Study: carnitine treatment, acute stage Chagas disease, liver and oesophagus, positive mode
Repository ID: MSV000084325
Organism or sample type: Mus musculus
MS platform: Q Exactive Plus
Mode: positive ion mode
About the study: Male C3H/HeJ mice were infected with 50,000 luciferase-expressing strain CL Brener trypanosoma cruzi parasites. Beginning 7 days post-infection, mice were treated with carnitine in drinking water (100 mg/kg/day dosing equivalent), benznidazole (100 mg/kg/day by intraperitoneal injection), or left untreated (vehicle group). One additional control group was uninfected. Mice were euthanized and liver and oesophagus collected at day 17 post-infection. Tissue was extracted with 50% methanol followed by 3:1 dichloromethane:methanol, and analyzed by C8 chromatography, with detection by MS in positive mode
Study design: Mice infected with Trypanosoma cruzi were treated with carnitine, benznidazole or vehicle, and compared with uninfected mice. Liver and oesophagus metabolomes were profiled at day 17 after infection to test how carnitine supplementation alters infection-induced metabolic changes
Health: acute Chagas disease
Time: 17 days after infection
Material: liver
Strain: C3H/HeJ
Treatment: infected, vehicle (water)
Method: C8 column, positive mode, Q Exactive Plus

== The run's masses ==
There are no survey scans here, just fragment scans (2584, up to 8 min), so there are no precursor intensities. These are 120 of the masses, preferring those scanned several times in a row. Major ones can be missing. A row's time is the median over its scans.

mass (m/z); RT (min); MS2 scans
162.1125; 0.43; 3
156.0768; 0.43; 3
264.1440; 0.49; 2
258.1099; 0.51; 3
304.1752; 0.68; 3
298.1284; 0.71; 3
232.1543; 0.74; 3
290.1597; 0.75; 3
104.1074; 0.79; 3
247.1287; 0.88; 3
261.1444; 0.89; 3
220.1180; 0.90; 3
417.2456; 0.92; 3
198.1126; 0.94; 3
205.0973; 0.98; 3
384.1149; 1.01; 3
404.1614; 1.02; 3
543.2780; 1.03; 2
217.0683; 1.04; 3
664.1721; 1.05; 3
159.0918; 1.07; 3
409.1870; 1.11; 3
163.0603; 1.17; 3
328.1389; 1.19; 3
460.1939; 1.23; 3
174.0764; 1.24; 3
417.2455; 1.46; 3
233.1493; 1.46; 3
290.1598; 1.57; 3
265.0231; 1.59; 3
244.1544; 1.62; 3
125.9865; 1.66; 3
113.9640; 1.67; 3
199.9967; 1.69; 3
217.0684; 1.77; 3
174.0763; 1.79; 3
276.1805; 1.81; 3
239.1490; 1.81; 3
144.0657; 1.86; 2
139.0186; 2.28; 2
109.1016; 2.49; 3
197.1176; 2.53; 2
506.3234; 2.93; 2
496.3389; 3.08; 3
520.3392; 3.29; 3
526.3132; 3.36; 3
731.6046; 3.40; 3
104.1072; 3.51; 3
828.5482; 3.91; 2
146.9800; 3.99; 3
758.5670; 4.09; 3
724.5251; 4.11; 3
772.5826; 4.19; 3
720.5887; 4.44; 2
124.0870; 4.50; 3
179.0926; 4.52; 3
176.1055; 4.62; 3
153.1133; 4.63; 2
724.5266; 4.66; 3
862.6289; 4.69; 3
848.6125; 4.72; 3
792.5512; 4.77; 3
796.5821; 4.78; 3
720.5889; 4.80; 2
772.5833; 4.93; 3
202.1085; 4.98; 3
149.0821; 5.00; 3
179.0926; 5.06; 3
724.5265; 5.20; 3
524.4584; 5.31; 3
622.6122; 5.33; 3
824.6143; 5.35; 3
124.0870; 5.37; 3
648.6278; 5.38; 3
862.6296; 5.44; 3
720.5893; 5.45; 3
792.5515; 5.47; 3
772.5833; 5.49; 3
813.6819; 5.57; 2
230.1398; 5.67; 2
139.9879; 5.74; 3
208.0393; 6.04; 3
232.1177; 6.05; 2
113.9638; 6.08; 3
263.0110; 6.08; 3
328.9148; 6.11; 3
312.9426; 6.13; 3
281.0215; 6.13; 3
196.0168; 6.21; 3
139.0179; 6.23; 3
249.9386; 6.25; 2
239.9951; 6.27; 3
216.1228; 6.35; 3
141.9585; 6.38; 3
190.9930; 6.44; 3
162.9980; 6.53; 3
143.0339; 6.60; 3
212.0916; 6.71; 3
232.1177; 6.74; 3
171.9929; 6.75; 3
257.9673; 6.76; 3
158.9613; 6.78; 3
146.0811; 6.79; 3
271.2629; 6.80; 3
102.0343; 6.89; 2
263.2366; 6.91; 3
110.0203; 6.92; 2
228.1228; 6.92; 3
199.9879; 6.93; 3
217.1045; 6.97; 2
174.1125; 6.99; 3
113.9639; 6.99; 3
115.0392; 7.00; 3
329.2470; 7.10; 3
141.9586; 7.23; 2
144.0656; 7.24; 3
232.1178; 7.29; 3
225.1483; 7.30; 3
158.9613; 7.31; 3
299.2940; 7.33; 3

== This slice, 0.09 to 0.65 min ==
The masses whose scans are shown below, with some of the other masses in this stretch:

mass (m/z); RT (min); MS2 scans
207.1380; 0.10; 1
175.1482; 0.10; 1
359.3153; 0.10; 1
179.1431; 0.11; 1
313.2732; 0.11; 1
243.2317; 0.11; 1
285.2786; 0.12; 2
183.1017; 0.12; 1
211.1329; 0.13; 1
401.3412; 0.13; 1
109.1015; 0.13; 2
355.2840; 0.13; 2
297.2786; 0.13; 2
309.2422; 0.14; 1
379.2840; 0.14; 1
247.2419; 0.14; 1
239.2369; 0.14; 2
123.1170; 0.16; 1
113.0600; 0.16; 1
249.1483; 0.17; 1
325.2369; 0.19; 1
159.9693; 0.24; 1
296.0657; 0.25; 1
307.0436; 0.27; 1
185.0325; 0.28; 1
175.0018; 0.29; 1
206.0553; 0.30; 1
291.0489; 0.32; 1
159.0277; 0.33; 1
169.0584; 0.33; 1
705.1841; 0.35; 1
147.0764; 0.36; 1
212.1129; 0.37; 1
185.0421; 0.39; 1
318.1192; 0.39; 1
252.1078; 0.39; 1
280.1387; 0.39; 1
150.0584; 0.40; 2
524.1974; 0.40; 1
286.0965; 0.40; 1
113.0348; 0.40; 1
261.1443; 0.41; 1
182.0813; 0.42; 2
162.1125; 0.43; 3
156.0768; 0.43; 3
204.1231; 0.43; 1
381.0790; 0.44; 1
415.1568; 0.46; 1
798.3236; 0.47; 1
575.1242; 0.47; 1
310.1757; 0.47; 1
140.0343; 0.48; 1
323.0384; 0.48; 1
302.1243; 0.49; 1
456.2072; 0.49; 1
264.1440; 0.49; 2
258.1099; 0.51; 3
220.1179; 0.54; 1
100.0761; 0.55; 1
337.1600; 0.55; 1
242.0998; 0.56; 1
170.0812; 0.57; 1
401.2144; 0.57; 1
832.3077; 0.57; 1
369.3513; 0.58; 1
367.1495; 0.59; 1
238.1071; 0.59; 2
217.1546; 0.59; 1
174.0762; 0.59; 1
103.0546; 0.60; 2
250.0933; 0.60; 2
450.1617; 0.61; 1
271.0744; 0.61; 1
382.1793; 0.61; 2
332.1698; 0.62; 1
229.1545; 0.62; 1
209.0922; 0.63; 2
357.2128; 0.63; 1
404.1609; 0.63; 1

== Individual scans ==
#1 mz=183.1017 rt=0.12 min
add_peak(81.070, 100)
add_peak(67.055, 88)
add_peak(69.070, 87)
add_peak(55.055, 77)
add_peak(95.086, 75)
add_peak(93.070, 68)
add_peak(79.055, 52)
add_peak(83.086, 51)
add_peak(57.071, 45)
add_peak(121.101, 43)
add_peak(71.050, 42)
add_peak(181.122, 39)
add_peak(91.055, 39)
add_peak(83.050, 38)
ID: Formula only (level 4): ion C10H15O3+; adduct uncertain.
Peak assignments: 55.055 C4H7+; 57.071 C4H9+; 67.055 C5H7+; 69.070 C5H9+; 71.050 C4H7O+; 79.055 C6H7+; 81.070 C6H9+; 83.050 C5H7O+; 83.086 C6H11+; 91.055 C7H7+; 93.070 C7H9+; 95.086 C7H11+; 121.101 C9H13+

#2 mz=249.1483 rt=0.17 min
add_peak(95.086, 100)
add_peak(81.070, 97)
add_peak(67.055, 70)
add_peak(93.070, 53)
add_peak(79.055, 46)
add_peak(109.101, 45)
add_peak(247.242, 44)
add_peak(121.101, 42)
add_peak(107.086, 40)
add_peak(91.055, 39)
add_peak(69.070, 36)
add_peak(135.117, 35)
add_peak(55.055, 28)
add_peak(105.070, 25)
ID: The ion is C15H21O3+.
Peak assignments: 55.055 C4H7+; 67.055 C5H7+; 69.070 C5H9+; 79.055 C6H7+; 81.070 C6H9+; 91.055 C7H7+; 93.070 C7H9+; 95.086 C7H11+; 105.070 C8H9+; 107.086 C8H11+; 109.101 C8H13+; 121.101 C9H13+; 135.117 C10H15+

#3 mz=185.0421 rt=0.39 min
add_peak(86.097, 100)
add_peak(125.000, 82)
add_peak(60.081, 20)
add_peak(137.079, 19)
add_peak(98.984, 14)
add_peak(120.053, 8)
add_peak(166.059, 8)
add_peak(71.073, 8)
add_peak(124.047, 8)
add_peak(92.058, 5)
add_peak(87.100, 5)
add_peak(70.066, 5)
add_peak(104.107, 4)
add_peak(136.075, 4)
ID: Not annotated.

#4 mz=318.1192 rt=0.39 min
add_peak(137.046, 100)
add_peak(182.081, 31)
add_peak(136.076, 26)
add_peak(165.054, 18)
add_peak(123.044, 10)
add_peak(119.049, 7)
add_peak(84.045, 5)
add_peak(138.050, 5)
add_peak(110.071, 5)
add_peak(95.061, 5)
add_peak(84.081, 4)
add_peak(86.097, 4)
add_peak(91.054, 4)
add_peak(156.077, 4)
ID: Fragments with one fitting formula: 84.045 C4H6NO+.

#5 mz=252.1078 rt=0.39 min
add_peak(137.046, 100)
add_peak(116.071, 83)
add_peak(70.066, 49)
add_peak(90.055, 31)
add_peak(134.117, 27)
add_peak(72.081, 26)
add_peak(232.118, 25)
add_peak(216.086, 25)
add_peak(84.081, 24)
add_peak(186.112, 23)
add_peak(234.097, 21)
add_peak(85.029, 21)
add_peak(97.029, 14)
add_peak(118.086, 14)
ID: Tentative composition C10H14N5O3+. This scan alone may not settle the call.
Peak assignments: 70.066 C4H8N+; 72.081 C4H10N+; 84.081 C5H10N+; 85.029 C4H5O2+; 90.055 C3H8NO2+; 97.029 C5H5O2+; 116.071 C5H10NO2+; 137.046 C5H5N4O+
Ranked candidates for C10H13N5O3 [M+H]+: Deoxyadenosine, Nc1ncnc2c1ncn2C1CC(O)C(CO)O1: 32%; something else: 68%

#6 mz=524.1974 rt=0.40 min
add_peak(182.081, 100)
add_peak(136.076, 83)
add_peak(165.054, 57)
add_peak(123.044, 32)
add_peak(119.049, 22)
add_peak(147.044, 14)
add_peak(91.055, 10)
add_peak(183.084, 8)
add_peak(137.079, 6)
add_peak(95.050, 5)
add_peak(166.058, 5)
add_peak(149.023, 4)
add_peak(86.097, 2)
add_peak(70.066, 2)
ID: Fragments with one fitting formula: 95.050 C6H7O+, 91.055 C7H7+.

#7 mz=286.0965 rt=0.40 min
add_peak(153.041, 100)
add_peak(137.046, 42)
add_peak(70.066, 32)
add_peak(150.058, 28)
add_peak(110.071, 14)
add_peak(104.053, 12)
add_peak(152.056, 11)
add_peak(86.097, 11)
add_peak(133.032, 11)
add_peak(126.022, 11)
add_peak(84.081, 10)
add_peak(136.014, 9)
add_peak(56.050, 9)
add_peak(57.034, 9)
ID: Fragments with one fitting formula: 86.097 C5H12N+, 84.081 C5H10N+, 70.066 C4H8N+, 57.034 C3H5O+, 56.050 C3H6N+. Commonly read as 70.066 (proline immonium), though other structures fit.

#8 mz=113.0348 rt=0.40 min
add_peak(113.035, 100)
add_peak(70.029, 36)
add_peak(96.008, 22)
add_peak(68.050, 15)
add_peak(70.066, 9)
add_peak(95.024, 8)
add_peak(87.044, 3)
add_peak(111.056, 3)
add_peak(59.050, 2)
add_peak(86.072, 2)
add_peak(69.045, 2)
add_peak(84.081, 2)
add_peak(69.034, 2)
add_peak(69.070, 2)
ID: Tentatively Uracil, O=c1cc[nH]c(=O)[nH]1 (C4H4N2O2, [M+H]+).
Peak assignments: 69.045 C3H5N2+; 70.029 C3H4NO+; 95.024 C4H3N2O+; 96.008 C4H2NO2+; 113.035 C4H5N2O2+ (precursor)
Ranked candidates for C4H4N2O2 [M+H]+: Uracil, O=c1cc[nH]c(=O)[nH]1: 55%; something else: 45%

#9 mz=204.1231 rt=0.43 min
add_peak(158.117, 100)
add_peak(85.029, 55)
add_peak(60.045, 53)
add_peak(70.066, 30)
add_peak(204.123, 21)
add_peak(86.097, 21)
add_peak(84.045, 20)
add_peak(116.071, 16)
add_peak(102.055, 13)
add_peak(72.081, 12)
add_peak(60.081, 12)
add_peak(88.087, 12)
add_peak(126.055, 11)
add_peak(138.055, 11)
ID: The ion is C9H18NO4+. This scan alone may not settle the call.
Peak assignments: 60.045 C2H6NO+; 60.081 C3H10N+; 70.066 C4H8N+; 72.081 C4H10N+; 84.045 C4H6NO+; 85.029 C4H5O2+; 86.097 C5H12N+; 102.055 C4H8NO2+; 116.071 C5H10NO2+; 126.055 C6H8NO2+; 138.055 C7H8NO2+; 158.117 C8H16NO2+; 204.123 C9H18NO4+ (precursor)

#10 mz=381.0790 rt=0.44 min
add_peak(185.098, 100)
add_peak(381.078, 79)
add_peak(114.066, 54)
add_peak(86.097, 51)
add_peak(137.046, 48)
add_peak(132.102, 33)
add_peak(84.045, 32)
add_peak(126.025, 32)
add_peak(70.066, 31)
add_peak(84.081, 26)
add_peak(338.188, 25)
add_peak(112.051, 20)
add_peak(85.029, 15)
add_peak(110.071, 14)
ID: Fragments with one fitting formula: 114.066 C4H8N3O+, 86.097 C5H12N+, 85.029 C4H5O2+, 84.081 C5H10N+, 84.045 C4H6NO+, 70.066 C4H8N+. Commonly read as 86.097 (leucine or isoleucine immonium), 84.081 (lysine or pipecolate immonium), 84.045 (glutamate or glutamine fragment), though other structures fit. Ranked ion formulas (unconfirmed): C14H17N6O3S2+ 0.08.

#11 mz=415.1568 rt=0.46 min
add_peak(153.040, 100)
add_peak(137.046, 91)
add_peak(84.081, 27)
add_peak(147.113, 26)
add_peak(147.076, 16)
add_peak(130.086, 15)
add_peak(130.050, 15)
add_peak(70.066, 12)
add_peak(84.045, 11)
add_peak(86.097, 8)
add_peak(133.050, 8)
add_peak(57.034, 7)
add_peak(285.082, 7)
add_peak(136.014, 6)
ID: Fragments with one fitting formula: 147.113 C6H15N2O2+, 147.076 C5H11N2O3+, 130.050 C5H8NO3+, 86.097 C5H12N+, 84.081 C5H10N+, 84.045 C4H6NO+, 70.066 C4H8N+, 57.034 C3H5O+. Commonly read as 84.081 (lysine or pipecolate immonium), though other structures fit. Ranked ion formulas (unconfirmed): C15H23N6O8+ 0.18.

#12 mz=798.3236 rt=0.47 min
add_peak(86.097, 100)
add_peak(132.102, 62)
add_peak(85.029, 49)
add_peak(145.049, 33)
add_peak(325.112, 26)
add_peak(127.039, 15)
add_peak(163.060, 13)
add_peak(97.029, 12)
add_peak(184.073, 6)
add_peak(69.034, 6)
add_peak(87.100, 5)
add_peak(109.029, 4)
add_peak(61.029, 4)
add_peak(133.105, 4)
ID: Tentative composition C30H56NO23+.
Peak assignments: 69.034 C4H5O+; 85.029 C4H5O2+; 86.097 C5H12N+; 97.029 C5H5O2+; 127.039 C6H7O3+; 132.102 C6H14NO2+; 145.049 C6H9O4+; 163.060 C6H11O5+; 325.112 C12H21O10+

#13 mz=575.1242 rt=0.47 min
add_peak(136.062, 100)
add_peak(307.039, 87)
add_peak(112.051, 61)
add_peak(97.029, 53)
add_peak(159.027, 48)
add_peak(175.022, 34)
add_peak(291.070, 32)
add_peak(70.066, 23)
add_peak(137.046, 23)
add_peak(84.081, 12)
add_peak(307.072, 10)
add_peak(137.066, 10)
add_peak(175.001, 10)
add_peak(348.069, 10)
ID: Fragments with one fitting formula: 97.029 C5H5O2+, 84.081 C5H10N+, 70.066 C4H8N+. Commonly read as 70.066 (proline immonium), though other structures fit.

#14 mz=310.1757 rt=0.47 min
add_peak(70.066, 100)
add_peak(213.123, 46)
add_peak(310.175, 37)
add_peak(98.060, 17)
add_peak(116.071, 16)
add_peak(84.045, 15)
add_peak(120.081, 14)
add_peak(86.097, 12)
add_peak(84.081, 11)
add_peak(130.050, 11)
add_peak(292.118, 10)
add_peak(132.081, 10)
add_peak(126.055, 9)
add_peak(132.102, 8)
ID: [M+H]+ of C15H23N3O4; probably Pro-Pro-Pro, O=C(O)C1CCCN1C(=O)C1CCCN1C(=O)C1CCCN1 or a near isomer. Class: Polypeptides.
Peak assignments: 70.066 C4H8N+; 84.045 C4H6NO+; 84.081 C5H10N+; 86.097 C5H12N+; 98.060 C5H8NO+; 116.071 C5H10NO2+; 120.081 C8H10N+; 126.055 C6H8NO2+; 130.050 C5H8NO3+; 132.081 C9H10N+; 132.102 C6H14NO2+; 213.123 C10H17N2O3+; 310.175 C15H24N3O4+ (precursor)

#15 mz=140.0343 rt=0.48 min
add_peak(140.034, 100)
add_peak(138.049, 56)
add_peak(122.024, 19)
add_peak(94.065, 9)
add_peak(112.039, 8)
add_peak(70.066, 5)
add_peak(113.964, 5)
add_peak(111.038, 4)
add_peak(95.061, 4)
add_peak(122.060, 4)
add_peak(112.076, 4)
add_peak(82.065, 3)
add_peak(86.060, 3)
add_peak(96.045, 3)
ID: Tentative composition C6H6NO3+. This spectrum alone may not be enough to confirm it.

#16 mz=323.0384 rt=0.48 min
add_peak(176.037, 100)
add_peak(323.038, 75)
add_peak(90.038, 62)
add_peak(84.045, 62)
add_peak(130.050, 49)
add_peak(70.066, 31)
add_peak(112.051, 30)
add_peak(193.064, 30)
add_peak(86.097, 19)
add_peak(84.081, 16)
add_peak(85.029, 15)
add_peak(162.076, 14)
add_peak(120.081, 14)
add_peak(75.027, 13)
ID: Fragments with one fitting formula: 130.050 C5H8NO3+, 120.081 C8H10N+, 112.051 C4H6N3O+, 86.097 C5H12N+, 85.029 C4H5O2+, 84.081 C5H10N+, 84.045 C4H6NO+, 70.066 C4H8N+. Commonly read as 86.097 (leucine or isoleucine immonium), 84.081 (lysine or pipecolate immonium), 84.045 (glutamate or glutamine fragment), though other structures fit.

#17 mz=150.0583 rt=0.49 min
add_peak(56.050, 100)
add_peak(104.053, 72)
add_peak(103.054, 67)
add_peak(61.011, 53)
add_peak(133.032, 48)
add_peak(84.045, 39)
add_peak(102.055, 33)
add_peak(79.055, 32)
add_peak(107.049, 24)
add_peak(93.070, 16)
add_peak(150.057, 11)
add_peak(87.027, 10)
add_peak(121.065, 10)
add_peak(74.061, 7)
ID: Likely Methionine, CSCCC(N)C(=O)O (C5H11NO2S, [M+H]+). Class: Carboxylic acids and derivatives.
Peak assignments: 56.050 C3H6N+; 61.011 C2H5S+; 74.061 C3H8NO+; 84.045 C4H6NO+; 87.027 C4H7S+; 102.055 C4H8NO2+; 104.053 C4H10NS+; 133.032 C5H9O2S+; 150.057 C5H12NO2S+ (precursor)
Ranked candidates for C5H11NO2S [M+H]+: Methionine, CSCCC(N)C(=O)O: 83%; something else: 17%

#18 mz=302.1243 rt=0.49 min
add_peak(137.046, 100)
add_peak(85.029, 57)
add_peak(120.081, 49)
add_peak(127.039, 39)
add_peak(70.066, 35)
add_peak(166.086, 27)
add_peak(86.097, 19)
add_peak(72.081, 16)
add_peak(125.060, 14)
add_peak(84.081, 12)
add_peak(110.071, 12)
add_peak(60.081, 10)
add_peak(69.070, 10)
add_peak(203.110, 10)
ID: Fragments with one fitting formula: 120.081 C8H10N+, 86.097 C5H12N+, 85.029 C4H5O2+, 84.081 C5H10N+, 72.081 C4H10N+, 70.066 C4H8N+, 69.070 C5H9+, 60.081 C3H10N+. Commonly read as 120.081 (phenylalanine immonium), 86.097 (leucine or isoleucine immonium), 85.029 (the acylcarnitine marker), though other structures fit.

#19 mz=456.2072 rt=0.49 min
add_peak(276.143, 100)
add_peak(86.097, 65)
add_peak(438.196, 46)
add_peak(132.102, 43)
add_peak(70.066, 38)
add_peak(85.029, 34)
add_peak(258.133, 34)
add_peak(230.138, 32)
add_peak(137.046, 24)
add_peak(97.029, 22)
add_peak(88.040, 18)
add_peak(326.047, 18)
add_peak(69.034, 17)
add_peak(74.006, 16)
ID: Likely formula C18H33NO12 ([M+H]+, ion C18H34NO12+).
Peak assignments: 69.034 C4H5O+; 70.066 C4H8N+; 85.029 C4H5O2+; 86.097 C5H12N+; 88.040 C3H6NO2+; 97.029 C5H5O2+; 132.102 C6H14NO2+; 230.138 C11H20NO4+; 258.133 C12H20NO5+; 276.143 C12H22NO6+; 326.047 C10H14O12+•; 438.196 C18H32NO11+
Ranked candidates for C18H33NO12 [M+H]+: CC(C)CC(NCC1(O)OC(CO)C(OC2OC(CO)C(O)C(O)C2O)C1O)C(=O)O: 10%; CC(C)CC(NCC1(O)OCC(O)C(OC2OC(CO)C(O)C(O)C2O)C1O)C(=O)O: 8%; something else: 82%

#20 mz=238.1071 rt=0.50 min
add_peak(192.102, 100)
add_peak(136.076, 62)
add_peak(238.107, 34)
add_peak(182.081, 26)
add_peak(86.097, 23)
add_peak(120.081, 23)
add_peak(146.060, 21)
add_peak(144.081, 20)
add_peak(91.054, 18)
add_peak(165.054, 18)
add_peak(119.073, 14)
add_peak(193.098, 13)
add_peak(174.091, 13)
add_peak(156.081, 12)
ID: Tentatively 3-(4-hydroxyphenyl)-2-(propanoylamino)propanoic acid, CCC(=O)NC(Cc1ccc(O)cc1)C(=O)O or a related isomer (C12H15NO4, [M+H]+). Class: Carboxylic acids and derivatives.
Peak assignments: 86.097 C5H12N+; 91.054 C7H7+; 119.073 C8H9N+•; 120.081 C8H10N+; 136.076 C8H10NO+; 144.081 C10H10N+; 146.060 C9H8NO+; 156.081 C11H10N+; 165.054 C9H9O3+; 174.091 C11H12NO+; 182.081 C9H12NO3+; 192.102 C11H14NO2+; 238.107 C12H16NO4+ (precursor)
Ranked candidates for C12H15NO4 [M+H]+: 3-(4-hydroxyphenyl)-2-(propanoylamino)propanoic acid, CCC(=O)NC(Cc1ccc(O)cc1)C(=O)O: 25%; something else: 75%

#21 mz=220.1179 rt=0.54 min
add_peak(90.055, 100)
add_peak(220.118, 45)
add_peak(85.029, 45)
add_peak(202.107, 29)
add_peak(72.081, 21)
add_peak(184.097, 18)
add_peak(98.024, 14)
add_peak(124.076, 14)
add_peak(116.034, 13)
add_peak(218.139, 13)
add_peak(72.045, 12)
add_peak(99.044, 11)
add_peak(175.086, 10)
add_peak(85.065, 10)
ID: [M+H]+ of C9H17NO5. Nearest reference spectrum pantothenic acid, CC(C)(CO)C(O)C(=O)NCCC(=O)O; the fit is partial, so an isomer is as likely.
Peak assignments: 72.045 C3H6NO+; 85.065 C5H9O+; 90.055 C3H8NO2+; 98.024 C4H4NO2+; 116.034 C4H6NO3+; 124.076 C7H10NO+; 184.097 C9H14NO3+; 202.107 C9H16NO4+; 220.118 C9H18NO5+ (precursor)

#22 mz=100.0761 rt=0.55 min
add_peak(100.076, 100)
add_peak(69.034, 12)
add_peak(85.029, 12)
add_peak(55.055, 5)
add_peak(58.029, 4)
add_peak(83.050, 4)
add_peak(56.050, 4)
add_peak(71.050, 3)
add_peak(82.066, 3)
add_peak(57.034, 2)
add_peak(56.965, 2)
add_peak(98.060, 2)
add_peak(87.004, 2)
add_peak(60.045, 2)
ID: The ion is C5H10NO+.
Peak assignments: 55.055 C4H7+; 56.050 C3H6N+; 57.034 C3H5O+; 58.029 C2H4NO+; 60.045 C2H6NO+; 69.034 C4H5O+; 71.050 C4H7O+; 82.066 C5H8N+; 83.050 C5H7O+; 100.076 C5H10NO+ (precursor)

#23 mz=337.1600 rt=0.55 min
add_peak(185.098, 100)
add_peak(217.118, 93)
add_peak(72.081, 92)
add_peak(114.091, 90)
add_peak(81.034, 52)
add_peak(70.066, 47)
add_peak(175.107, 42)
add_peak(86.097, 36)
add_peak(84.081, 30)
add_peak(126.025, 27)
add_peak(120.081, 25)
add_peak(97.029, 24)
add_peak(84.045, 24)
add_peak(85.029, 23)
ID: Tentative composition C13H25N2O8+. This spectrum alone may not be enough to confirm it.
Peak assignments: 70.066 C4H8N+; 72.081 C4H10N+; 81.034 C5H5O+; 84.045 C4H6NO+; 84.081 C5H10N+; 85.029 C4H5O2+; 86.097 C5H12N+; 97.029 C5H5O2+; 114.091 C6H12NO+; 120.081 C8H10N+; 175.107 C7H15N2O3+; 217.118 C9H17N2O4+

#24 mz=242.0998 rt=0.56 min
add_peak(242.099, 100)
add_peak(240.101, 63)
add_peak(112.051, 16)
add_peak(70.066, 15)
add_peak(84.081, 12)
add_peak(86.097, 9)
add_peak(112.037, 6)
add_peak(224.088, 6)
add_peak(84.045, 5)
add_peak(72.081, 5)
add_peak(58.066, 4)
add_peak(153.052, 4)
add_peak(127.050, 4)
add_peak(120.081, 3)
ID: Elutes with scan 21, and together they fit one molecule, C9H17NO5, as [M+H]+ there and [M+Na]+ here. The ion is then C9H17NNaO5+.

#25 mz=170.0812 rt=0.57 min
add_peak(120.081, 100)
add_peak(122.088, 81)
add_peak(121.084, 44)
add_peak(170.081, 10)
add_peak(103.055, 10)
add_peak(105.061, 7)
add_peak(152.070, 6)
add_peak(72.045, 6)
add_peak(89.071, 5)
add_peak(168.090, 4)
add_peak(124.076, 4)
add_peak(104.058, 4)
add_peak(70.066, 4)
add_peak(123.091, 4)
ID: The ion is C8H12NO3+. This scan alone may not settle the call. Some main peaks are unassigned, so the spectrum may be mixed.

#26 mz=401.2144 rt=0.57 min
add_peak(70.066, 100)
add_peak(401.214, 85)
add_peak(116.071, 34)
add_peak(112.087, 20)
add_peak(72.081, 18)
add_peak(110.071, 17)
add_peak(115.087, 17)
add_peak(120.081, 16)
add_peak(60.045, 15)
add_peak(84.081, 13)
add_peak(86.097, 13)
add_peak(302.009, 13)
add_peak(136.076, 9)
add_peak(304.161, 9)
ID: Likely formula C16H28N6O6 ([M+H]+, ion C16H29N6O6+).
Peak assignments: 60.045 C2H6NO+; 70.066 C4H8N+; 72.081 C4H10N+; 84.081 C5H10N+; 86.097 C5H12N+; 110.071 C5H8N3+; 112.087 C5H10N3+; 115.087 C5H11N2O+; 116.071 C5H10NO2+; 120.081 C8H10N+; 136.076 C8H10NO+; 304.161 C11H22N5O5+; 401.214 C16H29N6O6+ (precursor)

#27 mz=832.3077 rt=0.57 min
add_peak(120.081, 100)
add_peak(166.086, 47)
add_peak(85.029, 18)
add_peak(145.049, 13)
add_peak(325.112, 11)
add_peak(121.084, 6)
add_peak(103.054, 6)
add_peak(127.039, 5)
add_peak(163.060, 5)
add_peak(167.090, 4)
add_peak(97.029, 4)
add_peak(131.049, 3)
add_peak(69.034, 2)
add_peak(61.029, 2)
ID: Tentative composition C33H54NO23+.
Peak assignments: 85.029 C4H5O2+; 103.054 C8H7+; 120.081 C8H10N+; 127.039 C6H7O3+; 145.049 C6H9O4+; 163.060 C6H11O5+; 166.086 C9H12NO2+; 325.112 C12H21O10+

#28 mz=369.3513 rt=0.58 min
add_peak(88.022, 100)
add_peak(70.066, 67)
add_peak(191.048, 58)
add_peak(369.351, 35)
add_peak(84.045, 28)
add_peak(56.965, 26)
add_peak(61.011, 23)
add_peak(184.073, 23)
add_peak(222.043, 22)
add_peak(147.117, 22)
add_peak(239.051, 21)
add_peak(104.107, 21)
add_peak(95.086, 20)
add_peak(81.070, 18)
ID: Fragments with one fitting formula: 147.117 C11H15+, 104.107 C5H14NO+, 95.086 C7H11+, 84.045 C4H6NO+, 81.070 C6H9+, 70.066 C4H8N+. Commonly read as 104.107 (choline), 84.045 (glutamate or glutamine fragment), 70.066 (proline immonium), though other structures fit.

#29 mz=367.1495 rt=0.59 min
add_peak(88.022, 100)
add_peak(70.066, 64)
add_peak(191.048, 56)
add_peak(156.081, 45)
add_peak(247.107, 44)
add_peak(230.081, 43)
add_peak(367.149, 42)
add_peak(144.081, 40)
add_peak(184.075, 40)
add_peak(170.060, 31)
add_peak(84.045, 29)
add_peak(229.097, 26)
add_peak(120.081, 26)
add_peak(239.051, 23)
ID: Fragments with one fitting formula: 156.081 C11H10N+, 144.081 C10H10N+, 120.081 C8H10N+, 84.045 C4H6NO+, 70.066 C4H8N+. Commonly read as 120.081 (phenylalanine immonium), 84.045 (glutamate or glutamine fragment), 70.066 (proline immonium), though other structures fit.

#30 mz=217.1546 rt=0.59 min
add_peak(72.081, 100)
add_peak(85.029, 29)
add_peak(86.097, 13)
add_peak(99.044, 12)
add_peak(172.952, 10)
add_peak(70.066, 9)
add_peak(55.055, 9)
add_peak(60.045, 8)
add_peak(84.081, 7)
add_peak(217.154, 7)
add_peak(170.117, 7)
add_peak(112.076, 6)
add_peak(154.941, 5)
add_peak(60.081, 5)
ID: Likely formula C10H20N2O3 ([M+H]+, ion C10H21N2O3+). Class: Carboxylic acids and derivatives.
Peak assignments: 55.055 C4H7+; 60.045 C2H6NO+; 60.081 C3H10N+; 70.066 C4H8N+; 72.081 C4H10N+; 84.081 C5H10N+; 85.029 C4H5O2+; 86.097 C5H12N+; 99.044 C5H7O2+; 112.076 C6H10NO+; 170.117 C9H16NO2+; 217.154 C10H21N2O3+ (precursor)
Ranked candidates for C10H20N2O3 [M+H]+: Valylvaline, CC(C)C(N)C(=O)NC(C(=O)O)C(C)C: 18%; 2-(2-aminopentanoylamino)-3-methylbutanoic acid, CCCC(N)C(=O)NC(C(=O)O)C(C)C: 4%; something else: 78%

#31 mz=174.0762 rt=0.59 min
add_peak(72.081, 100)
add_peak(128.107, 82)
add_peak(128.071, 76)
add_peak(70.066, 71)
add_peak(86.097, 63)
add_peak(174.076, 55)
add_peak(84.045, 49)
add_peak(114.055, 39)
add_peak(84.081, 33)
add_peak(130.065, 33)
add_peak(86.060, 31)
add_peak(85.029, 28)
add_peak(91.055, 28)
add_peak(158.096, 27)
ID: The ion is C7H12NO4+.
Peak assignments: 70.066 C4H8N+; 72.081 C4H10N+; 84.045 C4H6NO+; 84.081 C5H10N+; 85.029 C4H5O2+; 86.060 C4H8NO+; 86.097 C5H12N+; 114.055 C5H8NO2+; 128.071 C6H10NO2+; 174.076 C7H12NO4+ (precursor)
Ranked candidates for C7H11NO4 [M+H]+: CC(=O)C(=O)NCCCC(=O)O (in silico): 4%; 2-(ethylideneamino)pentanedioic acid, CC=NC(CCC(=O)O)C(=O)O: 3%; 4-amino-5,6-dioxoheptanoic acid, CC(=O)C(=O)C(N)CCC(=O)O: 3%; something else: 90%

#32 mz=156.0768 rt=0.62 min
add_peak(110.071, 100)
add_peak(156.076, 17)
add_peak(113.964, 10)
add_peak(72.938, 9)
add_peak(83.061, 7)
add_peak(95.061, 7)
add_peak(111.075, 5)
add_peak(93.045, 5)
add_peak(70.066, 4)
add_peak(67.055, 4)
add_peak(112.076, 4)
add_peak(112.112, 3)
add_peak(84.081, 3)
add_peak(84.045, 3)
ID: Likely histidine, NC(Cc1c[nH]cn1)C(=O)O (C6H9N3O2, [M+H]+). Class: Carboxylic acids and derivatives.
Peak assignments: 67.055 C5H7+; 70.066 C4H8N+; 83.061 C4H7N2+ from *Cc1c[nH]cn1; 93.045 C5H5N2+; 95.061 C5H7N2+; 110.071 C5H8N3+ histidine immonium; 156.076 C6H10N3O2+ (precursor)
Ranked candidates for C6H9N3O2 [M+H]+: histidine, NC(Cc1c[nH]cn1)C(=O)O: 87%; something else: 13%

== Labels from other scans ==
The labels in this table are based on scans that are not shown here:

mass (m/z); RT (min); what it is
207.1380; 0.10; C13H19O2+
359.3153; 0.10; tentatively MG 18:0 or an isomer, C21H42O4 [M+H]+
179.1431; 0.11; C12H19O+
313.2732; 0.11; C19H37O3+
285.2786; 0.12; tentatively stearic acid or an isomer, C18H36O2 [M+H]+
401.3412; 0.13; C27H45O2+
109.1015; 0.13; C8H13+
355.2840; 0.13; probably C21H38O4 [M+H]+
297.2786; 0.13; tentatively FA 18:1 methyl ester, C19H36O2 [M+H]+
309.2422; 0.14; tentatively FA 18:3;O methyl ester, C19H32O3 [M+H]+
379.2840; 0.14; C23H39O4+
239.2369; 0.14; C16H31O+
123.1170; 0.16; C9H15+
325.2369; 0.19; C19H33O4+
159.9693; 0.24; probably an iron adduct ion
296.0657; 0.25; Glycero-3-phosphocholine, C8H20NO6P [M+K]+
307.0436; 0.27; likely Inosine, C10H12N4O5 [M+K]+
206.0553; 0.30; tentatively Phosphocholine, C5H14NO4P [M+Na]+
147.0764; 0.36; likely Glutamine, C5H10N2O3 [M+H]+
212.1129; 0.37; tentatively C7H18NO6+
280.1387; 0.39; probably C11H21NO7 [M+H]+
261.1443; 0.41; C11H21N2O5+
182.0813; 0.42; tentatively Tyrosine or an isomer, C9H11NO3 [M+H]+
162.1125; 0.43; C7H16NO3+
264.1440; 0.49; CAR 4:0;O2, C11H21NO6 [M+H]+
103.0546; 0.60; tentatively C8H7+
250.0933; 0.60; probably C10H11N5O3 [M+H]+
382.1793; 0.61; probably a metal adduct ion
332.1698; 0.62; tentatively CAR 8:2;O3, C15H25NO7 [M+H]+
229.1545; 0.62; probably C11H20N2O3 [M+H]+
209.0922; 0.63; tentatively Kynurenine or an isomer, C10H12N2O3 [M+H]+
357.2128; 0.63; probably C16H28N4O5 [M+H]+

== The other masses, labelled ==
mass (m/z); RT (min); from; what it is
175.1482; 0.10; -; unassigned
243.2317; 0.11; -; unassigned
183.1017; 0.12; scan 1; C10H15O3+
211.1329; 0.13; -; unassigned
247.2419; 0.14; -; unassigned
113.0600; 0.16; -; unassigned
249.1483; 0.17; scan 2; C15H21O3+
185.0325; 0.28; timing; probably [M+K]+ of the molecule that gives 147.0764 (likely Glutamine)
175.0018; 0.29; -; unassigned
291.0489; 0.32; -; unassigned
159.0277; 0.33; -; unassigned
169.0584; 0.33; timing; probably [M+Na]+ of the molecule that gives 147.0764 (likely Glutamine)
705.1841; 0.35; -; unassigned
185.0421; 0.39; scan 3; unassigned
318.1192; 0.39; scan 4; unassigned
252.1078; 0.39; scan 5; tentatively C10H14N5O3+
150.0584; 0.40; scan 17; likely Methionine, C5H11NO2S [M+H]+
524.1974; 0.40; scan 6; unassigned
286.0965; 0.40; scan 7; unassigned
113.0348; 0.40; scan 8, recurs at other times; tentatively Uracil, C4H4N2O2 [M+H]+ (perhaps background, or a peak's tail)
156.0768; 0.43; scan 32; likely histidine, C6H9N3O2 [M+H]+
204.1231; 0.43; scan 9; probably C9H18NO4+
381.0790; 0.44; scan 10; unassigned
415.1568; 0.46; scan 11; unassigned
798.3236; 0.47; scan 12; tentatively C30H56NO23+
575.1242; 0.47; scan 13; unassigned
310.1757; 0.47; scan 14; likely Pro-Pro-Pro or an isomer, C15H23N3O4 [M+H]+
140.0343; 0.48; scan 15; tentatively C6H6NO3+
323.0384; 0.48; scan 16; unassigned
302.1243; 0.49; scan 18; unassigned
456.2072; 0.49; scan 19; probably C18H33NO12 [M+H]+
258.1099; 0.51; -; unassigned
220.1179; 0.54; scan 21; tentatively pantothenic acid or an isomer, C9H17NO5 [M+H]+
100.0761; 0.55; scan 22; C5H10NO+
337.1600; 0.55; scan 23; tentatively C13H25N2O8+
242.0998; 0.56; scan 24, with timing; probably [M+Na]+ of the molecule that gives 220.1179 (tentatively pantothenic acid or an isomer)
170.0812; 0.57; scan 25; probably C8H12NO3+ (the spectrum may be mixed)
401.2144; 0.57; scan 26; probably C16H28N6O6 [M+H]+
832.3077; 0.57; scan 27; tentatively C33H54NO23+
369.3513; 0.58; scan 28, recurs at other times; unassigned (perhaps background, or a peak's tail)
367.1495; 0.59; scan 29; unassigned
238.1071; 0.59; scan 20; tentatively 3-(4-hydroxyphenyl)-2-(propanoylamino)propanoic acid or an isomer, C12H15NO4 [M+H]+
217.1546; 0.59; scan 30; probably C10H20N2O3 [M+H]+
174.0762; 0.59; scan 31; C7H12NO4+
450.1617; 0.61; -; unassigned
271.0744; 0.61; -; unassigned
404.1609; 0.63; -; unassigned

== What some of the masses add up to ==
- At 0.36 min, 3 masses probably come from one molecule, likely Glutamine (C5H10N2O3): 147.0764 [M+H]+, 169.0584 [M+Na]+ and 185.0325 [M+K]+.
- At 0.54 min, 2 masses probably come from one molecule, tentatively pantothenic acid or an isomer (C9H17NO5): 220.1179 [M+H]+ and 242.0998 [M+Na]+.